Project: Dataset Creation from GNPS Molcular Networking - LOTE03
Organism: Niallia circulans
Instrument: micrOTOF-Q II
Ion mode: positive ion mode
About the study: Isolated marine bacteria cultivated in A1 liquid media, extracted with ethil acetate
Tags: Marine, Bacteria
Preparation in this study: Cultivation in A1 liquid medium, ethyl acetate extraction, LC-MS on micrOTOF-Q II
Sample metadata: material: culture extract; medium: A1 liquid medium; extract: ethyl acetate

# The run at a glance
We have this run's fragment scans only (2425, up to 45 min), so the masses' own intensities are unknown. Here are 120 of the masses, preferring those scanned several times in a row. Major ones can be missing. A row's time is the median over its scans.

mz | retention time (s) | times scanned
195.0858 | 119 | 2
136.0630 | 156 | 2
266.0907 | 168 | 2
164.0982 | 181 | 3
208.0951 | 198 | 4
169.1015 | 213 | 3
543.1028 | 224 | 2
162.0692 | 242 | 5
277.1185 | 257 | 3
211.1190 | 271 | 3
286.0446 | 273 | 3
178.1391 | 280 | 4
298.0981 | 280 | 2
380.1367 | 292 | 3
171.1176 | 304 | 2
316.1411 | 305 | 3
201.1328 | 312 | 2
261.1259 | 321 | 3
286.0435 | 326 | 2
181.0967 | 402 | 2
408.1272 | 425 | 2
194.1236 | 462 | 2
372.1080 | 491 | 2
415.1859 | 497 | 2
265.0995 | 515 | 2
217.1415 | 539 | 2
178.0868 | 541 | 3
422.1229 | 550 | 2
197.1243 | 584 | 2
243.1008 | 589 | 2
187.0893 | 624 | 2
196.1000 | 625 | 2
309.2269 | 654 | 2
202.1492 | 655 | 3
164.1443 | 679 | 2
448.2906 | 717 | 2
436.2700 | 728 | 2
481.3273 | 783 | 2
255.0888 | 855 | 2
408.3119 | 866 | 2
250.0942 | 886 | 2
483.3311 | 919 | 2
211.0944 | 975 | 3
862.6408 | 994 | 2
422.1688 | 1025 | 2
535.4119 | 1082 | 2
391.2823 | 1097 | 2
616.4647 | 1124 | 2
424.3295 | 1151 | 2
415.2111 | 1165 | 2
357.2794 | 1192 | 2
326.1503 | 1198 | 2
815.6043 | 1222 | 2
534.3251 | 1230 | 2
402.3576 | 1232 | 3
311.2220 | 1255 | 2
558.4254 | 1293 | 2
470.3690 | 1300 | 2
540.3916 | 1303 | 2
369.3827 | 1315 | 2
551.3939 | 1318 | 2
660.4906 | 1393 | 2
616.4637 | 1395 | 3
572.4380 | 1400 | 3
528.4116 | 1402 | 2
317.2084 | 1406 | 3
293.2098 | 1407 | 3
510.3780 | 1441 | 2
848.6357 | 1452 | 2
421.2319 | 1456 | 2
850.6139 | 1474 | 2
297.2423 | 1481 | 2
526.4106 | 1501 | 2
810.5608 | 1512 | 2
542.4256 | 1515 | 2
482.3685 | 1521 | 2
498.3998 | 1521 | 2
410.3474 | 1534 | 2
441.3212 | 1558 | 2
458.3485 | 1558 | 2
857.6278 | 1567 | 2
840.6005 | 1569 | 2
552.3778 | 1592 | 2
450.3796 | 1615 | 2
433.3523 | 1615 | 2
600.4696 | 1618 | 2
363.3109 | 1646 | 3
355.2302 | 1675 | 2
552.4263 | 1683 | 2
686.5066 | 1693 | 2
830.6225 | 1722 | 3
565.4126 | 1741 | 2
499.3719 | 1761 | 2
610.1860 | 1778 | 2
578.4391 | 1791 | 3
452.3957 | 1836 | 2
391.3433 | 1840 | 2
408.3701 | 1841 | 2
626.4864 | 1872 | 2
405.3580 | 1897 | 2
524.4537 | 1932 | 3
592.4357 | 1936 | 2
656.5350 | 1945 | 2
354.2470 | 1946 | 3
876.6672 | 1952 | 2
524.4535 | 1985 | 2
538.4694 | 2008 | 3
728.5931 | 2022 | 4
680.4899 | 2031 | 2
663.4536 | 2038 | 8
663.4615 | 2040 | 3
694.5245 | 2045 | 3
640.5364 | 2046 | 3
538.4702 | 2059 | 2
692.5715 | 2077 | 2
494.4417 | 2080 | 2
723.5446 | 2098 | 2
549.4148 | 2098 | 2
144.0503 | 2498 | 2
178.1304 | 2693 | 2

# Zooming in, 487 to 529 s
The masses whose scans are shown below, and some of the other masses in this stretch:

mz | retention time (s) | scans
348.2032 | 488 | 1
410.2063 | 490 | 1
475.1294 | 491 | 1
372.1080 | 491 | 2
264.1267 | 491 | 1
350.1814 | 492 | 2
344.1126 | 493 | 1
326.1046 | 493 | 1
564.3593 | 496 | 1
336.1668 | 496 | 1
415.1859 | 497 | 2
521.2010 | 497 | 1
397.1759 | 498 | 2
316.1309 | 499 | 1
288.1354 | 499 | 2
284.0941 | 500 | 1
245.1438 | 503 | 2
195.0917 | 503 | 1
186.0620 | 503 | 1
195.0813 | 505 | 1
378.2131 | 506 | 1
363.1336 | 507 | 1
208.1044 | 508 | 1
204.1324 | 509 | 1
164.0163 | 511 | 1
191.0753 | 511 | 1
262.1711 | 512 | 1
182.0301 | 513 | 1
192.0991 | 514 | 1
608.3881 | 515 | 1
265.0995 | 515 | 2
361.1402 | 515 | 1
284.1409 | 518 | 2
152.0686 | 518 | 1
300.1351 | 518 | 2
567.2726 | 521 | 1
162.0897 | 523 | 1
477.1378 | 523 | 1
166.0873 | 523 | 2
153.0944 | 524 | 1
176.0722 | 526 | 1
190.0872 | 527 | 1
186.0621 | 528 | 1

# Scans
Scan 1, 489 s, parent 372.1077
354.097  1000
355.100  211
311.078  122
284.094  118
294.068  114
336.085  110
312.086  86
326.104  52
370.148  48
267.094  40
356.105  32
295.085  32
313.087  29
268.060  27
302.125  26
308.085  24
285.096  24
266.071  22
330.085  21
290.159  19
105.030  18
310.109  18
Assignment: C19H18NO7+; most likely C19H17NO7 as [M+H]+. No structure assigned. Confidence 0.71.
Peaks:
- 354.097 = C19H16NO6+ (loss of H2O)
- 336.085 = C19H14NO5+ (loss of 2 H2O)
- 326.104 = C18H16NO5+ (loss of CH2O2)
- 312.086 = C17H14NO5+ (loss of C2H4O2)
- 284.094 = C16H14NO4+ (loss of C3H4O3)

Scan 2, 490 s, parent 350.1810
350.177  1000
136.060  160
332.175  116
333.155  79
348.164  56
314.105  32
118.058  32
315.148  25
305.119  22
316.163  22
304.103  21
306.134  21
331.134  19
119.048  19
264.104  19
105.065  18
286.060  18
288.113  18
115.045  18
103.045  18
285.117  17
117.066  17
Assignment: Losses from the precursor: NH3 to 333.155. Small ions: 105.065 C3H9N2O2+.

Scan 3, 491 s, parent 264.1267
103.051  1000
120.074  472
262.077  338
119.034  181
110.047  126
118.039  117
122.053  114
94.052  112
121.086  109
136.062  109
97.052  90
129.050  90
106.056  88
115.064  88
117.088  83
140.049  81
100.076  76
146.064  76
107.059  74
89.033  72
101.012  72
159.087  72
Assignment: Small ions: 121.086 C5H13O3+.

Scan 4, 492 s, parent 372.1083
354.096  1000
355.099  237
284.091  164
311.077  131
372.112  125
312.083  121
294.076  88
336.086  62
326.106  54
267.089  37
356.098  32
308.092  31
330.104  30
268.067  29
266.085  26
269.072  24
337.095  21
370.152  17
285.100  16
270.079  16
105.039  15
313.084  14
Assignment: C19H18NO7+; most likely C19H17NO7 as [M+H]+. No structure assigned. Confidence 0.72.
Peaks:
- 372.112 = C19H18NO7+ (precursor)
- 354.096 = C19H16NO6+ (loss of H2O)
- 336.086 = C19H14NO5+ (loss of 2 H2O)
- 294.076 = C17H12NO4+ (loss of C2H6O3)
- 284.091 = C16H14NO4+ (loss of C3H4O3)

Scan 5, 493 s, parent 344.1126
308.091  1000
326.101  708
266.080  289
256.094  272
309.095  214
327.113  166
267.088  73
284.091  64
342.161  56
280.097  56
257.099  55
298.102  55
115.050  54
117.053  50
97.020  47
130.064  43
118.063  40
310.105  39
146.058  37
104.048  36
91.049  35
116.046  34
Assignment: Losses from the precursor: H2O to 326.101, 2 H2O to 308.091. Small ions: 115.050 C4H7N2O2+.

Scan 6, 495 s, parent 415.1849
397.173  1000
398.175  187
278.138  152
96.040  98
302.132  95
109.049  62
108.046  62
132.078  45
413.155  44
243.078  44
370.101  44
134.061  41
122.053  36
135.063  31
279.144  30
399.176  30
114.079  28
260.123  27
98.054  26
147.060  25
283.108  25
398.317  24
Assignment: Losses from the precursor: H2O to 397.173. Small ions: 109.049 C3H9O4+.

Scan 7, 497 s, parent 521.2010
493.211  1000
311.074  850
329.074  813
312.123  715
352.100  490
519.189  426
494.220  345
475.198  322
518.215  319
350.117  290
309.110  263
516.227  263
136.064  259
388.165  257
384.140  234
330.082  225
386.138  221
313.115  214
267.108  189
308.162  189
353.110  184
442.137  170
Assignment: Losses from the precursor: CH2O2 to 475.198.

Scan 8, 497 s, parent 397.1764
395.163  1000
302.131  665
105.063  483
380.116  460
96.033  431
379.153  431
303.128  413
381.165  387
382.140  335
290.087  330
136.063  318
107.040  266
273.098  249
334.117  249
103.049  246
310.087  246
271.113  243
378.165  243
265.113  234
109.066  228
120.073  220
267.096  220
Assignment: Small ions: 109.066 C7H9O+, 103.049 C3H7N2O2+.

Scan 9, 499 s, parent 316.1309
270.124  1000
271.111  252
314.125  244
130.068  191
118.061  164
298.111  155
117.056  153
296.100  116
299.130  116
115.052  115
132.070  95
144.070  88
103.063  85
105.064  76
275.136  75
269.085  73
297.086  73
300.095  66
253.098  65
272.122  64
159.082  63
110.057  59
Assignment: Losses from the precursor: CH2O2 to 270.124. Tentative formulas, best first: C14H23NO5P+, score 0.24.

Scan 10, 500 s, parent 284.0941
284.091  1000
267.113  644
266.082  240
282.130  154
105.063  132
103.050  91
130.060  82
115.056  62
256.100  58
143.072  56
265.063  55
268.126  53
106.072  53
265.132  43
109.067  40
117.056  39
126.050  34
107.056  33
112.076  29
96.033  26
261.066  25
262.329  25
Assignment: Losses from the precursor: H2O to 266.082. Small ions: 103.050 C3H7N2O2+.

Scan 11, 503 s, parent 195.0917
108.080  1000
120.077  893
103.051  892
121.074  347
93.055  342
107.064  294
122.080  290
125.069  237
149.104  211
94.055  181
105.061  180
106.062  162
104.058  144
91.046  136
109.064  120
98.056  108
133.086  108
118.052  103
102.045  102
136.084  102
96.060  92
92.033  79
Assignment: No annotation.

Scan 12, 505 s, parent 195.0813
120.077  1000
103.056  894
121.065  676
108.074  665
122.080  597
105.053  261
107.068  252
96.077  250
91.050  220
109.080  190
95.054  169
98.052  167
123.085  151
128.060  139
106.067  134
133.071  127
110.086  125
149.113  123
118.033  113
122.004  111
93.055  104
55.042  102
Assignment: Small ions: 93.055 C3H9O3+.

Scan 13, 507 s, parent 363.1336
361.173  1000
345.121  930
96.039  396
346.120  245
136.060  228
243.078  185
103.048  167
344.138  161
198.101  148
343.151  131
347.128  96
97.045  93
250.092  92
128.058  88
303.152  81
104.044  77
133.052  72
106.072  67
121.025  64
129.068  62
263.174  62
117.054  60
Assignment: Losses from the precursor: H2O to 345.121. Small ions: 117.054 C5H9O3+.

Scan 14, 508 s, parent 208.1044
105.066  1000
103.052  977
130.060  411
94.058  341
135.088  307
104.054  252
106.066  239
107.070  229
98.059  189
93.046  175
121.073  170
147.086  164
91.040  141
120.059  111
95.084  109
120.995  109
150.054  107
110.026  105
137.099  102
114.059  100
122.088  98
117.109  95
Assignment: Not annotated.

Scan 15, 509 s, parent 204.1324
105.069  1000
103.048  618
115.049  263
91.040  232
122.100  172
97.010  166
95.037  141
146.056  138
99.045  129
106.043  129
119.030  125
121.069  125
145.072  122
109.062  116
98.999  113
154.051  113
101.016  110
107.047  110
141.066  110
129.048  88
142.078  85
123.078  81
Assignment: No confident match or formula.

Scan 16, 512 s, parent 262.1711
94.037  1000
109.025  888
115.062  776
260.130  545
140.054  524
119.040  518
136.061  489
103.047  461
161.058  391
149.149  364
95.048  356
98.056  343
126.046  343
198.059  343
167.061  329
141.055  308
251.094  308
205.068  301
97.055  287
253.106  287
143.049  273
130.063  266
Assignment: Unknown.

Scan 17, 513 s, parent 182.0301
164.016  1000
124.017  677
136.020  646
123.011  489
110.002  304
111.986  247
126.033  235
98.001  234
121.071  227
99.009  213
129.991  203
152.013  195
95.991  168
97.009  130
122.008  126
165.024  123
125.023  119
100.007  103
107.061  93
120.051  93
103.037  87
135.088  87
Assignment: Losses from the precursor: C2H4O2 to 122.008.

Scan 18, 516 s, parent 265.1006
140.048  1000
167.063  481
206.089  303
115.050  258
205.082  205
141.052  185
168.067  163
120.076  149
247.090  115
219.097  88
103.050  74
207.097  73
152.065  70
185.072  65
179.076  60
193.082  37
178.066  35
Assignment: Losses from the precursor: H2O to 247.090. Small ions: 103.050 C3H7N2O2+.

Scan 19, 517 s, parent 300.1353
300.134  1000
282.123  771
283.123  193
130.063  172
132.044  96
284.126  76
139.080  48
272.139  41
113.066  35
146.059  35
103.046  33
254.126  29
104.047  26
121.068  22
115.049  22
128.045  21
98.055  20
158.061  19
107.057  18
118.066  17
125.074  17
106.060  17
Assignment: C16H18N3O3+; most likely C16H17N3O3 as [M+H]+. No structure assigned. Confidence 0.84.
Ranked candidates for C16H17N3O3 [M+H]+:
- O=C1C2CC3(O)c4ccccc4NC3N2C(=O)C2CCCN12, p=22%
- O=C1NC(CC23OC2Nc2ccccc23)C(=O)N2CCCC12 (in silico), p=6%
- CC12CCC(=O)N1C(Cc1c[nH]c3ccccc13)C(=O)N2O, p=4%
- something else, p=68%
Peaks:
- 300.134 = C16H18N3O3+ (precursor)
- 282.123 = C16H16N3O2+ (loss of H2O)
- 272.139 = C15H18N3O2+ (loss of CO)
- 132.044 = C8H6NO+

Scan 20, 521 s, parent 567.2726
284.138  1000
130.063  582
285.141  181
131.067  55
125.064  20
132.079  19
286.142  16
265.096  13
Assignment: Composition C32H35N6O4+; not identified further. Confidence 1.00. Class: Carboxylic acids and derivatives.

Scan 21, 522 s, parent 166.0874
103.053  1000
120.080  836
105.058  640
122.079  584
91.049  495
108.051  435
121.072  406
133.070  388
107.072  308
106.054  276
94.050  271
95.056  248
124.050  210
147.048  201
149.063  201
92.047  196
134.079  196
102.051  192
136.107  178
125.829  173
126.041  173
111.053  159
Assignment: C9H12NO2+; most likely C9H11NO2 as [M+H]+. No structure assigned. Some main peaks are unassigned, so the spectrum may be mixed.

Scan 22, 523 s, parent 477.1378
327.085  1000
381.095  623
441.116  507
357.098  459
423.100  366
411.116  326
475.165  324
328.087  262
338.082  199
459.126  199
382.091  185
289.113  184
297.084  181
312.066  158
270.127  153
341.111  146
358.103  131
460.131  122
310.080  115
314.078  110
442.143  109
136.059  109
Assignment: C23H25O11+; most likely C23H24O11 as [M+H]+. No structure assigned. Confidence 0.83.
Peaks:
- 459.126 = C23H23O10+ (loss of H2O)
- 441.116 = C23H21O9+ (loss of 2 H2O)
- 381.095 = C21H17O7+
- 357.098 = C19H17O7+
- 327.085 = C18H15O6+
- 297.084 = C10H17O10+

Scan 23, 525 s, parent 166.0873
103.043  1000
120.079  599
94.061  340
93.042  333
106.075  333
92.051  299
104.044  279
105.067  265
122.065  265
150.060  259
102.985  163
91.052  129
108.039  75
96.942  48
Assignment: Composition C9H12NO2+; not identified further. This scan alone may not settle the call. Some main peaks are unassigned, so the spectrum may be mixed.

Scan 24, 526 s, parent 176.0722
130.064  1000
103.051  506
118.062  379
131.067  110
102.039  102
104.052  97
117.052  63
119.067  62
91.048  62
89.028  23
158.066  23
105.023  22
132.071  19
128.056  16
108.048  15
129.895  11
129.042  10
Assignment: Ion formula probably C10H10NO2+. This scan alone may not settle the call. Some main peaks are unassigned, so the spectrum may be mixed.

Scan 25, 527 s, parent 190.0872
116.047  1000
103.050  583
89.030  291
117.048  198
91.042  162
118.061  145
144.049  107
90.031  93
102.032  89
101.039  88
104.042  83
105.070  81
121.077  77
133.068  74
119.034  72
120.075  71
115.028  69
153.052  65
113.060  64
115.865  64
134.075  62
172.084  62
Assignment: C11H12NO2+; most likely C11H11NO2 as [M+H]+. No structure assigned. Some main peaks are unassigned, so the spectrum may be mixed.

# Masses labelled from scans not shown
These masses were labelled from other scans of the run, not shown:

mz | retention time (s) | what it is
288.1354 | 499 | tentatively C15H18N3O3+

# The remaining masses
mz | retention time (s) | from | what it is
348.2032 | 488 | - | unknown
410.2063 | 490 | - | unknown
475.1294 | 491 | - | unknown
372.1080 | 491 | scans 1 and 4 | probably C19H17NO7 [M+H]+
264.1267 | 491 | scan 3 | unknown
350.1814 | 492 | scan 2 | unknown
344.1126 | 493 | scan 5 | unknown
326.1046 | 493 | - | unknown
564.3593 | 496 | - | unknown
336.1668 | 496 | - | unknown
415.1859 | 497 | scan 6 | unknown
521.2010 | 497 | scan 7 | unknown
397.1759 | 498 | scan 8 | unknown
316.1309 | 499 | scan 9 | unknown
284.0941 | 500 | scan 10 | unknown
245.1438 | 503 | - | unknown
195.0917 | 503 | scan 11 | unknown
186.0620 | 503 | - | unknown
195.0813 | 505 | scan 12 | unknown
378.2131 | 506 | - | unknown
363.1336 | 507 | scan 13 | unknown
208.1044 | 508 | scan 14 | unknown
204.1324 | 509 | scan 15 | unknown
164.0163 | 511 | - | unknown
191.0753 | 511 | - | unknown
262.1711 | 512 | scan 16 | unknown
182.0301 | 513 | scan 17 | unknown
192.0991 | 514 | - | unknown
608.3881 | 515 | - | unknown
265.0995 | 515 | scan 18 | unknown
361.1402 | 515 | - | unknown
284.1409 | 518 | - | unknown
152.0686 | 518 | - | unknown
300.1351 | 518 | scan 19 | probably C16H17N3O3 [M+H]+
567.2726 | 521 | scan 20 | C32H35N6O4+
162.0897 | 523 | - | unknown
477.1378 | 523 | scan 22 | probably C23H24O11 [M+H]+
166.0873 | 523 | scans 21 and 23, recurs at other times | probably C9H11NO2 [M+H]+ (the spectrum may be mixed) (perhaps background, or a peak's tail)
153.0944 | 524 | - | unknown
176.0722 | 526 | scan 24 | tentatively C10H10NO2+ (the spectrum may be mixed)
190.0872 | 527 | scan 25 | probably C11H11NO2 [M+H]+ (the spectrum may be mixed)
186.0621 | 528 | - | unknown